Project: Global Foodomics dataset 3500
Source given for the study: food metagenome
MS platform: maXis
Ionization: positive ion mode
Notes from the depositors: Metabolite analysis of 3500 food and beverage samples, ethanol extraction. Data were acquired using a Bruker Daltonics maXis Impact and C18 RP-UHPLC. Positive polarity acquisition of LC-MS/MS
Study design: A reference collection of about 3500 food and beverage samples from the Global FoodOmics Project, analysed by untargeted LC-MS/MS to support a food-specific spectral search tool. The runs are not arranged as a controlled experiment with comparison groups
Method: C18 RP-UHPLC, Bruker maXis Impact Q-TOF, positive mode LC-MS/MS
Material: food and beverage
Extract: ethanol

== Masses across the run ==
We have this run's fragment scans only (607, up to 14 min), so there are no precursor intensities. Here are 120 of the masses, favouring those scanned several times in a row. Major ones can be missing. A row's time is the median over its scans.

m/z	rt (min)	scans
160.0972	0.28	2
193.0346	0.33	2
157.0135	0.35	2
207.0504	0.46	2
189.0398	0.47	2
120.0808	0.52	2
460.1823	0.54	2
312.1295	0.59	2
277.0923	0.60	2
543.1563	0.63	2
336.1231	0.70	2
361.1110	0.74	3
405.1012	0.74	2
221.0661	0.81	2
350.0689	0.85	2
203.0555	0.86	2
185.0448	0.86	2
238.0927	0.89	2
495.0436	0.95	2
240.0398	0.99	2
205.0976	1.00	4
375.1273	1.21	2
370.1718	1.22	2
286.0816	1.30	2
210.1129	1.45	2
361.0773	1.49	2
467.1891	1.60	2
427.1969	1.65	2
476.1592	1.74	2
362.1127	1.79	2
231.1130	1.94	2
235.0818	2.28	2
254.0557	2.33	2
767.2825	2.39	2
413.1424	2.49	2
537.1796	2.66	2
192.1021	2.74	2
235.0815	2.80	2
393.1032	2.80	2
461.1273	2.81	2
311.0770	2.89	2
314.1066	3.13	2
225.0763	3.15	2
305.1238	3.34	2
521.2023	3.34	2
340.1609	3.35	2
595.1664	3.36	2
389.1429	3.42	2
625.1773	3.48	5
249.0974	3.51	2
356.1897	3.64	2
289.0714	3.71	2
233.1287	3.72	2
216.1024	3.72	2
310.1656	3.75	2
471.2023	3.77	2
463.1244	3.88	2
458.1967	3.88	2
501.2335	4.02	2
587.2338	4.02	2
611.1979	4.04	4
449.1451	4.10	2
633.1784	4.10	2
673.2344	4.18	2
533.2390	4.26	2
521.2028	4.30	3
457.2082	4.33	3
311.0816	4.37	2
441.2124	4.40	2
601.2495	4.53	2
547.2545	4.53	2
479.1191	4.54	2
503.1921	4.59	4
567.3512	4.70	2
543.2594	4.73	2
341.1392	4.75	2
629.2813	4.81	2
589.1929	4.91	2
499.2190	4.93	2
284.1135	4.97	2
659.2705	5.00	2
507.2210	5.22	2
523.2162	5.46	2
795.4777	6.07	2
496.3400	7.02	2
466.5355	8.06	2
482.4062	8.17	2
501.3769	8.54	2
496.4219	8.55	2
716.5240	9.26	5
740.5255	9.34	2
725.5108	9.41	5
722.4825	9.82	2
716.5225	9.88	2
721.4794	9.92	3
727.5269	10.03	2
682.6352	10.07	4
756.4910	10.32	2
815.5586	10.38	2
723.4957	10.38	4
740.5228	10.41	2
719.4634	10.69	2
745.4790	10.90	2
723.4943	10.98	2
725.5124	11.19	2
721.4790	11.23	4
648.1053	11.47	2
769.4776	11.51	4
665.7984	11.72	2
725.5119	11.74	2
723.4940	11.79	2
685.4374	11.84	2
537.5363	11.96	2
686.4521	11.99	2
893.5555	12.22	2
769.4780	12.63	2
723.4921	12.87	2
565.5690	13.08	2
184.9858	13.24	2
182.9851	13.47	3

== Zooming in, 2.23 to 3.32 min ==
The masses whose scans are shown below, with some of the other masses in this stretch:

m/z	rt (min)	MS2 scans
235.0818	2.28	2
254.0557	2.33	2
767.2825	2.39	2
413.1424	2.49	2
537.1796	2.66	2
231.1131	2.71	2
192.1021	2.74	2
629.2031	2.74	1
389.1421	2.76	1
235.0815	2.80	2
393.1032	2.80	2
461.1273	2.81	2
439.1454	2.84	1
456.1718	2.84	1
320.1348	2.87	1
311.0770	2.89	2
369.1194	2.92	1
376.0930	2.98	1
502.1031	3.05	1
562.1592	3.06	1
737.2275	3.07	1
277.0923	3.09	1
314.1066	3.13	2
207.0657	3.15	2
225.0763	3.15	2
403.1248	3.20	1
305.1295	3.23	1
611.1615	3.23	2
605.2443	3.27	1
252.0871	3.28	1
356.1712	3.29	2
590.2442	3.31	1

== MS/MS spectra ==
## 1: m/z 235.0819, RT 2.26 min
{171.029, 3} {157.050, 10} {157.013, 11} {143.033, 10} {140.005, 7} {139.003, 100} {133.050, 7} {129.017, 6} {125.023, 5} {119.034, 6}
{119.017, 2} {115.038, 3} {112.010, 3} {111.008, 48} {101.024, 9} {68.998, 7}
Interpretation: C9H15O7+; most likely C9H14O7 as [M+H]+. No structure assigned. Estimated probability 1.00. Class: Carboxylic acids and derivatives.
Peak formulas, by exact mass: m/z 157.050 C7H9O4+; m/z 157.013 C6H5O5+; m/z 143.033 C6H7O4+; m/z 133.050 C5H9O4+; m/z 125.023 C6H5O3+; m/z 119.034 C4H7O4+; m/z 111.008 C5H3O3+; m/z 101.024 C4H5O3+; m/z 68.998 C3HO2+
Possible structures for C9H14O7 [M+H]+ (probability): 3-ethoxycarbonyl-3-hydroxy-5-methoxy-5-oxopentanoic acid, CCOC(=O)C(O)(CC(=O)O)CC(=O)OC (0.14); 5-ethoxy-3-hydroxy-3-methoxycarbonyl-5-oxopentanoic acid, CCOC(=O)CC(O)(CC(=O)O)C(=O)OC (in silico) (0.04); CCOC(=O)CC(O)(CC(=O)OC)C(=O)O (in silico) (0.03); none of these (0.79)

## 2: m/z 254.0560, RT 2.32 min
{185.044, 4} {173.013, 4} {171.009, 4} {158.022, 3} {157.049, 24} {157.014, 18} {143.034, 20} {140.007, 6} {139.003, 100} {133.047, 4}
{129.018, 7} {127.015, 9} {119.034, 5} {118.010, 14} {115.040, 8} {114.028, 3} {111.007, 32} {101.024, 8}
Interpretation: Fragments with one fitting formula: 143.034 C6H7O4+, 115.040 C5H7O3+, 111.007 C5H3O3+, 101.024 C4H5O3+.

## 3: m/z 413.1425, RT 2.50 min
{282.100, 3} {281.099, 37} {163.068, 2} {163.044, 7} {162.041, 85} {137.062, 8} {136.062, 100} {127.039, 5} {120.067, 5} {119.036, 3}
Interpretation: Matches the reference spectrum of N6-Threonylcarbamoyladenosine. Formula C15H20N6O8, ion [M+H]+, structure CC(O)C(NC(=O)Nc1ncnc2c1ncn2C1OC(CO)C(O)C1O)C(=O)O.
Peak formulas, by exact mass: m/z 162.041 C6H4N5O+; m/z 136.062 C5H6N5+ protonated adenine; m/z 120.067 C4H10NO3+ from *NC(C(=O)O)C(C)O; m/z 119.036 C5H3N4+

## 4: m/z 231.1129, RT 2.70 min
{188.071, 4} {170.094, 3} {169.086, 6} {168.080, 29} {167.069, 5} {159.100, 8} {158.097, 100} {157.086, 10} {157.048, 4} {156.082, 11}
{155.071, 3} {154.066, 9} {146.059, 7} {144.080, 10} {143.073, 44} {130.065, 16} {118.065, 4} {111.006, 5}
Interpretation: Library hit: Tetrahydroharman-3-carboxylic acid; C13H14N2O2; [M+H]+; CC1NC(C(=O)O)Cc2c1[nH]c1ccccc21.
Peak formulas, by exact mass: m/z 188.071 C11H10NO2+; m/z 168.080 C12H10N+; m/z 158.097 C11H12N+; m/z 154.066 C11H8N+; m/z 146.059 C9H8NO+; m/z 144.080 C10H10N+; m/z 143.073 C10H9N+•; m/z 130.065 C9H8N+ indolylmethyl (quinolinium); m/z 118.065 C8H8N+

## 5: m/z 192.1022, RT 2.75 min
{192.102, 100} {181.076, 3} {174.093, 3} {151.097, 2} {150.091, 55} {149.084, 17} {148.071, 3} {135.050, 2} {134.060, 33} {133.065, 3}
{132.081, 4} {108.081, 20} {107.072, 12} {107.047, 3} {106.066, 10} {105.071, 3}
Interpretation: Ion formula C11H14NO2+; adduct and structure open. Estimated probability 1.00.
Peak formulas, by exact mass: m/z 192.102 C11H14NO2+ precursor; m/z 150.091 C9H12NO+; m/z 149.084 C9H11NO+•; m/z 134.060 C8H8NO+; m/z 133.065 C9H9O+; m/z 132.081 C9H10N+; m/z 108.081 C7H10N+; m/z 107.072 C7H9N+•; m/z 106.066 C7H8N+

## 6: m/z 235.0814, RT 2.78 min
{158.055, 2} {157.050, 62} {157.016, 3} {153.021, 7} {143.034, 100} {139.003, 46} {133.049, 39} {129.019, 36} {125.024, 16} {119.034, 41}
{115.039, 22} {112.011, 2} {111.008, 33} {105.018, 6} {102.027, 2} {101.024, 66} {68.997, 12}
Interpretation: C9H15O7+; most likely C9H14O7 as [M+H]+. No structure assigned. Estimated probability 1.00. Class: Carboxylic acids and derivatives.
Peak formulas, by exact mass: m/z 157.050 C7H9O4+; m/z 143.034 C6H7O4+; m/z 133.049 C5H9O4+; m/z 129.019 C5H5O4+; m/z 125.024 C6H5O3+; m/z 119.034 C4H7O4+; m/z 115.039 C5H7O3+; m/z 111.008 C5H3O3+; m/z 105.018 C3H5O4+; m/z 101.024 C4H5O3+; m/z 68.997 C3HO2+
Possible structures for C9H14O7 [M+H]+ (probability): Trimethyl citrate, COC(=O)CC(O)(CC(=O)OC)C(=O)OC (0.08); 3-ethoxycarbonyl-3-hydroxy-5-methoxy-5-oxopentanoic acid, CCOC(=O)C(O)(CC(=O)O)CC(=O)OC (0.06); none of these (0.86)

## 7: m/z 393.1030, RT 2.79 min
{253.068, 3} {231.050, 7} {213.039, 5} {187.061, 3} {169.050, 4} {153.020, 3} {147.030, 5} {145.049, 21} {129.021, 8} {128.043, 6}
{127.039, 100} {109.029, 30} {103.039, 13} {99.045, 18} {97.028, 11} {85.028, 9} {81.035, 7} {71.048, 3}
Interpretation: Ion formula C15H21O12+; adduct and structure open. Estimated probability 0.98.
Peak formulas, by exact mass: m/z 231.050 C9H11O7+; m/z 213.039 C9H9O6+; m/z 147.030 C5H7O5+; m/z 145.049 C6H9O4+; m/z 127.039 C6H7O3+; m/z 109.029 C6H5O2+; m/z 103.039 C4H7O3+; m/z 99.045 C5H7O2+; m/z 97.028 C5H5O2+; m/z 85.028 C4H5O2+

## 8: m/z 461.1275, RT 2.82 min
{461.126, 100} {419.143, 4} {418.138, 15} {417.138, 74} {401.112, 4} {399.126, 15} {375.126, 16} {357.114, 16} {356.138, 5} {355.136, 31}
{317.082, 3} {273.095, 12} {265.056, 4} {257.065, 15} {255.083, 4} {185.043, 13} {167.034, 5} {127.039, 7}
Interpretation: C17H26NaO13+; most likely C17H26O13 as [M+Na]+. No structure assigned. Estimated probability 0.96.
Peak formulas, by exact mass: m/z 461.126 C17H26NaO13+ precursor; m/z 417.138 C16H26NaO11+; m/z 399.126 C16H24NaO10+; m/z 375.126 C14H24NaO10+; m/z 357.114 C14H22NaO9+; m/z 355.136 C15H24NaO8+; m/z 273.095 C10H18NaO7+; m/z 265.056 C9H13O9+; m/z 257.065 C11H13O7+; m/z 255.083 C10H16NaO6+; m/z 185.043 C6H10NaO5+; m/z 167.034 C8H7O4+; m/z 127.039 C6H7O3+

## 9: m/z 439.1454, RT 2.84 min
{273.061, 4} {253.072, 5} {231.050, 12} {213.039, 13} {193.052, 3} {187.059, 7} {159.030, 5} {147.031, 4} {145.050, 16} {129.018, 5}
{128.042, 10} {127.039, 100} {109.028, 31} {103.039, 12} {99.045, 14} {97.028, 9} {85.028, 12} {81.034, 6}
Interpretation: Comes out with scan 8, and the two masses fit one molecule, C17H26O13, as [M+Na]+ there and [M+H]+ here. So this ion is probably C17H27O13+.
Peak formulas, by exact mass: m/z 273.061 C11H13O8+; m/z 231.050 C9H11O7+; m/z 213.039 C9H9O6+; m/z 145.050 C6H9O4+; m/z 129.018 C5H5O4+; m/z 127.039 C6H7O3+; m/z 109.028 C6H5O2+; m/z 103.039 C4H7O3+; m/z 99.045 C5H7O2+; m/z 97.028 C5H5O2+; m/z 85.028 C4H5O2+; m/z 81.034 C5H5O+

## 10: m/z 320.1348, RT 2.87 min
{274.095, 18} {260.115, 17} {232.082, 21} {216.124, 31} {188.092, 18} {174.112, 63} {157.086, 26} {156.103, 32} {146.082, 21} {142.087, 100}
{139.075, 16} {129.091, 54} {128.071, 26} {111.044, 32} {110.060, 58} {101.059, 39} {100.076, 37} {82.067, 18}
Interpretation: Tentative composition C13H22NO8+. Estimated probability 0.71.
Peak formulas, by exact mass: m/z 232.082 C9H14NO6+; m/z 216.124 C10H18NO4+; m/z 188.092 C8H14NO4+; m/z 174.112 C8H16NO3+; m/z 157.086 C8H13O3+; m/z 156.103 C8H14NO2+; m/z 146.082 C6H12NO3+; m/z 142.087 C7H12NO2+; m/z 139.075 C8H11O2+; m/z 129.091 C7H13O2+; m/z 128.071 C6H10NO2+; m/z 111.044 C6H7O2+; m/z 110.060 C6H8NO+; m/z 101.059 C5H9O2+; m/z 100.076 C5H10NO+

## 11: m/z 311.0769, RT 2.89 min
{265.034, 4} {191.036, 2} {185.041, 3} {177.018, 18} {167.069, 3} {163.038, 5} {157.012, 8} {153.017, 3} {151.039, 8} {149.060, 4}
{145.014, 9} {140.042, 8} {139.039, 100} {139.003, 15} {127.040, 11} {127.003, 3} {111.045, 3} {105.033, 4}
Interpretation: Tentative composition C14H15O8+. Estimated probability 0.67.
Peak formulas, by exact mass: m/z 177.018 C9H5O4+; m/z 151.039 C8H7O3+; m/z 149.060 C9H9O2+; m/z 145.014 C5H5O5+; m/z 139.039 C7H7O3+

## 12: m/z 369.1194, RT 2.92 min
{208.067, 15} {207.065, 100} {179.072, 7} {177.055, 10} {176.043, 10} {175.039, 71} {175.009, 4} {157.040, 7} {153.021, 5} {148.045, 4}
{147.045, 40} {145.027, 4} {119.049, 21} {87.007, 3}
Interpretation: Ion formula C17H21O9+; adduct and structure open. Estimated probability 1.00.
Peak formulas, by exact mass: m/z 207.065 C11H11O4+; m/z 177.055 C10H9O3+; m/z 175.039 C10H7O3+; m/z 119.049 C8H7O+

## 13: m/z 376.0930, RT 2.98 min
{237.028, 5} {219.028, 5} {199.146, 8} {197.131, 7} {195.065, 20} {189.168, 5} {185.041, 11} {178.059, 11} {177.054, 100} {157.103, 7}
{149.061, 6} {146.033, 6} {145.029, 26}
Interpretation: Ranked ion formulas (unconfirmed): C15H17F3N3O3S+ 0.63. If right, neutral C15H16F3N3O3S, [M+H]+. If C15H17F3N3O3S+: fragments: 237.028 C11H4F3N2O+, 185.041 C9H7F2O2+, 157.103 C9H14FO+, 149.061 C6H10FO3+.

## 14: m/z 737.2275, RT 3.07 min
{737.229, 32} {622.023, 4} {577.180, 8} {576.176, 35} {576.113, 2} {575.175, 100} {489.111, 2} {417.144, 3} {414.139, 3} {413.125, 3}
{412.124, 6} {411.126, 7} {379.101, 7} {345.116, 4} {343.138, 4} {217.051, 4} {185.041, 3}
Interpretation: C32H42NaO18+; most likely C32H42O18 as [M+Na]+. No structure assigned. Estimated probability 0.79.
Peak formulas, by exact mass: m/z 737.229 C32H42NaO18+ precursor; m/z 575.175 C26H32NaO13+; m/z 411.126 C17H24NaO10+

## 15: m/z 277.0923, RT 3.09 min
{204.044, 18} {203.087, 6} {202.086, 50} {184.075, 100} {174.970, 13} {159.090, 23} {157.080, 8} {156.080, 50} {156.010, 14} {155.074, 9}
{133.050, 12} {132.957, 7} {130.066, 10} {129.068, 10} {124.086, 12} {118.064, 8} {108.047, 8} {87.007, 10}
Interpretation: Fragments with one fitting formula: 133.050 C5H9O4+, 87.007 C3H3O3+.

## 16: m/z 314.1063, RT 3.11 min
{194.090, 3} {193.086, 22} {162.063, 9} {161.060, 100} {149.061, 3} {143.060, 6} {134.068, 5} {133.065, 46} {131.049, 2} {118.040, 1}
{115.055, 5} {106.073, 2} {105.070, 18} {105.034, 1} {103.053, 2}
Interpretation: Ion formula C14H20NO5S+; adduct and structure open. Estimated probability 0.99.
Peak formulas, by exact mass: m/z 193.086 C11H13O3+; m/z 161.060 C10H9O2+; m/z 133.065 C9H9O+; m/z 115.055 C9H7+; m/z 105.070 C8H9+

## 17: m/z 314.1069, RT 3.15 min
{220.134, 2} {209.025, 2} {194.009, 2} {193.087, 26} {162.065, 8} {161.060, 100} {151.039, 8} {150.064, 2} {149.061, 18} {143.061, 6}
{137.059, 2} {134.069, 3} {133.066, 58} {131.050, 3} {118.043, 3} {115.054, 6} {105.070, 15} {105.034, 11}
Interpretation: Ion formula C14H20NO5S+; adduct and structure open. Estimated probability 0.99.
Peak formulas, by exact mass: m/z 193.087 C11H13O3+; m/z 161.060 C10H9O2+; m/z 151.039 C8H7O3+; m/z 149.061 C9H9O2+; m/z 133.066 C9H9O+; m/z 115.054 C9H7+; m/z 105.070 C8H9+; m/z 105.034 C7H5O+

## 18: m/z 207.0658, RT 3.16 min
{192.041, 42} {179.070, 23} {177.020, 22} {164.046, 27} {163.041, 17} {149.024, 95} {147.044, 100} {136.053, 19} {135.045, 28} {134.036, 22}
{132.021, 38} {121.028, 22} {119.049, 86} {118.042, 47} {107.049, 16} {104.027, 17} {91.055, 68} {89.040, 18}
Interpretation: Ion formula C11H11O4+; adduct and structure open. Estimated probability 1.00.
Peak formulas, by exact mass: m/z 192.041 C10H8O4+•; m/z 179.070 C10H11O3+; m/z 164.046 C9H8O3+•; m/z 149.024 C8H5O3+; m/z 147.044 C9H7O2+; m/z 136.053 C8H8O2+•; m/z 135.045 C8H7O2+; m/z 134.036 C8H6O2+•; m/z 121.028 C7H5O2+; m/z 119.049 C8H7O+; m/z 118.042 C8H6O+•; m/z 107.049 C7H7O+; m/z 91.055 C7H7+

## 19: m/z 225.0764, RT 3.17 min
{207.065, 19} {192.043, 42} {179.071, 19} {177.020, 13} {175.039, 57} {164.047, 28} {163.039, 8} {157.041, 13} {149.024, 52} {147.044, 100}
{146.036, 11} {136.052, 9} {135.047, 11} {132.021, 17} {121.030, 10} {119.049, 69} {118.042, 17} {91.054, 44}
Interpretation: Level 2: Sinapic acid | C11H12O5 | [M+H]+ | COc1cc(C=CC(=O)O)cc(OC)c1O.
Peak formulas, by exact mass: m/z 207.065 C11H11O4+; m/z 192.043 C10H8O4+•; m/z 179.071 C10H11O3+; m/z 175.039 C10H7O3+; m/z 164.047 C9H8O3+•; m/z 163.039 C9H7O3+ caffeoyl acylium; m/z 149.024 C8H5O3+; m/z 147.044 C9H7O2+ coumaroyl acylium; m/z 146.036 C9H6O2+•; m/z 119.049 C8H7O+; m/z 118.042 C8H6O+•; m/z 91.054 C7H7+ benzyl/tropylium

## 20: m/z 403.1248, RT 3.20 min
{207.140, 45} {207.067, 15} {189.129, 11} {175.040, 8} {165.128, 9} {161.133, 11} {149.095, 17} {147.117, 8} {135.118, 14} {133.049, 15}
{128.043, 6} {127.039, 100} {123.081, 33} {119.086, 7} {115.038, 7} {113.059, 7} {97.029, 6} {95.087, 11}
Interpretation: Tentative composition C17H23O11+. Estimated probability 0.78.
Peak formulas, by exact mass: m/z 175.040 C10H7O3+; m/z 165.128 C11H17O+; m/z 161.133 C12H17+; m/z 147.117 C11H15+; m/z 127.039 C6H7O3+; m/z 123.081 C8H11O+; m/z 119.086 C9H11+; m/z 113.059 C6H9O2+; m/z 97.029 C5H5O2+; m/z 95.087 C7H11+
Possible structures (probability): Cc1occc(=O)c1OC1OC(COC2OCC(O)(CO)C2O)C(O)C(O)C1O as [M+H-H2O]+ (0.15); Cc1occc(=O)c1OC1OC(COC2OCC(O)(CO)C2O)C(O)=CC1O as [M+H]+ (in silico) (0.03); none of these (0.82)

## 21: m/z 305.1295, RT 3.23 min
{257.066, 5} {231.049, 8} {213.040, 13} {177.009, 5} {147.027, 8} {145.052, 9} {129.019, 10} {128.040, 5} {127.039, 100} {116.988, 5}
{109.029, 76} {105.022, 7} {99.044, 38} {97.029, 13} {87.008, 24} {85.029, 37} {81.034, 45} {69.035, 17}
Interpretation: Fragments with one fitting formula: 109.029 C6H5O2+, 97.029 C5H5O2+, 87.008 C3H3O3+, 81.034 C5H5O+.

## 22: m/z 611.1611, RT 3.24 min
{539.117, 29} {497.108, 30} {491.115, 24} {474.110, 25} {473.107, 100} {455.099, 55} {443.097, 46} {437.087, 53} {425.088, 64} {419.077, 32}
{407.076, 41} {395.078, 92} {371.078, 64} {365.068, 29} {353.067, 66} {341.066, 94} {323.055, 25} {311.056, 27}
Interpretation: Ion formula C27H31O16+; adduct and structure open. Estimated probability 1.00.
Peak formulas, by exact mass: m/z 539.117 C27H23O12+; m/z 497.108 C25H21O11+; m/z 473.107 C23H21O11+; m/z 443.097 C22H19O10+; m/z 371.078 C19H15O8+; m/z 353.067 C19H13O7+; m/z 341.066 C18H13O7+; m/z 323.055 C18H11O6+; m/z 311.056 C17H11O6+

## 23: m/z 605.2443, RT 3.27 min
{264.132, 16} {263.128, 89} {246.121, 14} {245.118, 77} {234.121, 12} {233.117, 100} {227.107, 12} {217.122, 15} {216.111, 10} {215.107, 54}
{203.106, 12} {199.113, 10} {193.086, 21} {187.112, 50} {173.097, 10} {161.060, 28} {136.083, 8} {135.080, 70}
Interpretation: Ion formula C27H41O15+; adduct and structure open. Estimated probability 1.00. Class: Prenol lipids.
Peak formulas, by exact mass: m/z 263.128 C15H19O4+; m/z 245.118 C15H17O3+; m/z 233.117 C14H17O3+; m/z 227.107 C15H15O2+; m/z 217.122 C14H17O2+; m/z 215.107 C14H15O2+; m/z 203.106 C13H15O2+; m/z 199.113 C14H15O+; m/z 193.086 C11H13O3+; m/z 187.112 C13H15O+; m/z 173.097 C12H13O+; m/z 161.060 C10H9O2+; m/z 135.080 C9H11O+

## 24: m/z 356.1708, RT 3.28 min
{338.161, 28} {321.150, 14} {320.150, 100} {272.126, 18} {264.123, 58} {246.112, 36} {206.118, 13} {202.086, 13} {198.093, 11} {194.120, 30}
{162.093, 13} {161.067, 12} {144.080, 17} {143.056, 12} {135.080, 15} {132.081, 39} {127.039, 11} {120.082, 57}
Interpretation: C17H26NO7+; most likely C17H25NO7 as [M+H]+. No structure assigned. Estimated probability 0.98. Class: Carboxylic acids and derivatives.
Peak formulas, by exact mass: m/z 338.161 C17H24NO6+; m/z 320.150 C17H22NO5+; m/z 272.126 C13H20O6+•; m/z 264.123 C14H18NO4+; m/z 246.112 C14H16NO3+; m/z 206.118 C12H16NO2+; m/z 144.080 C10H10N+; m/z 135.080 C9H11O+; m/z 132.081 C9H10N+; m/z 127.039 C6H7O3+; m/z 120.082 C8H10N+

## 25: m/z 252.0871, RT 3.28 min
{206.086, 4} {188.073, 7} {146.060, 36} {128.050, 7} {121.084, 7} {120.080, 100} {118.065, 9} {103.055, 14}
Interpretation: [M+H]+ of C12H13NO5; best candidate, uncertain: n-carboxyacetyl-d-phenylalanine, O=C(O)CC(=O)NC(Cc1ccccc1)C(=O)O. Estimated probability 0.52.
Peak formulas, by exact mass: m/z 146.060 C9H8NO+; m/z 128.050 C9H6N+; m/z 120.080 C8H10N+; m/z 118.065 C8H8N+; m/z 103.055 C8H7+
Possible structures for C12H13NO5 [M+H]+ (probability): n-carboxyacetyl-d-phenylalanine, O=C(O)CC(=O)NC(Cc1ccccc1)C(=O)O (0.52); none of these (0.48)

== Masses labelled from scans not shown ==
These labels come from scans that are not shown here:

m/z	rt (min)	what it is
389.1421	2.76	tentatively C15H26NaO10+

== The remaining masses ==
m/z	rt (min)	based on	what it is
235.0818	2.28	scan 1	probably C9H14O7 [M+H]+
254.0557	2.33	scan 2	unassigned
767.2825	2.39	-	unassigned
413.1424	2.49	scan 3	putatively N6-Threonylcarbamoyladenosine, C15H20N6O8 [M+H]+
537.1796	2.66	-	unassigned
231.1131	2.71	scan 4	putatively Tetrahydroharman-3-carboxylic acid, C13H14N2O2 [M+H]+
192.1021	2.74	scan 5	C11H14NO2+
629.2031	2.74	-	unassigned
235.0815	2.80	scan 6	probably C9H14O7 [M+H]+
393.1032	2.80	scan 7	C15H21O12+
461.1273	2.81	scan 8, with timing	probably [M+Na]+ of the molecule that gives 439.1454 (C17H26O13)
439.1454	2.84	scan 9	probably C17H26O13 [M+H]+
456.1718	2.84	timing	probably [M+NH4]+ of the molecule that gives 439.1454 (C17H26O13)
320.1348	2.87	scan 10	tentatively C13H22NO8+
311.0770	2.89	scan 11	tentatively C14H15O8+
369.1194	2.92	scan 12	C17H21O9+
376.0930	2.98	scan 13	unassigned
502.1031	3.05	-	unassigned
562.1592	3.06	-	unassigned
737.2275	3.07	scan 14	probably C32H42O18 [M+Na]+
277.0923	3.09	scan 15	unassigned
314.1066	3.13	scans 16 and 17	C14H20NO5S+
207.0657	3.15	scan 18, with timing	probably [M+H-H2O]+ of the molecule that gives 225.0763 (putatively Sinapic acid)
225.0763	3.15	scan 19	putatively Sinapic acid, C11H12O5 [M+H]+
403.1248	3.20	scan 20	tentatively C17H23O11+
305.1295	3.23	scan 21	unassigned
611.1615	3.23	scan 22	C27H31O16+
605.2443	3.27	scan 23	C27H41O15+
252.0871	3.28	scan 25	tentatively n-carboxyacetyl-d-phenylalanine, C12H13NO5 [M+H]+
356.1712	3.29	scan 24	probably C17H25NO7 [M+H]+
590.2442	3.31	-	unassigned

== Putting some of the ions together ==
- At 2.84 min, 3 masses probably come from one molecule, C17H26O13: 439.1454 [M+H]+, 461.1273 [M+Na]+ and 456.1718 [M+NH4]+.
- At 3.15 min, 2 masses probably come from one molecule, putatively Sinapic acid (C11H12O5): 225.0763 [M+H]+ and 207.0657 [M+H-H2O]+.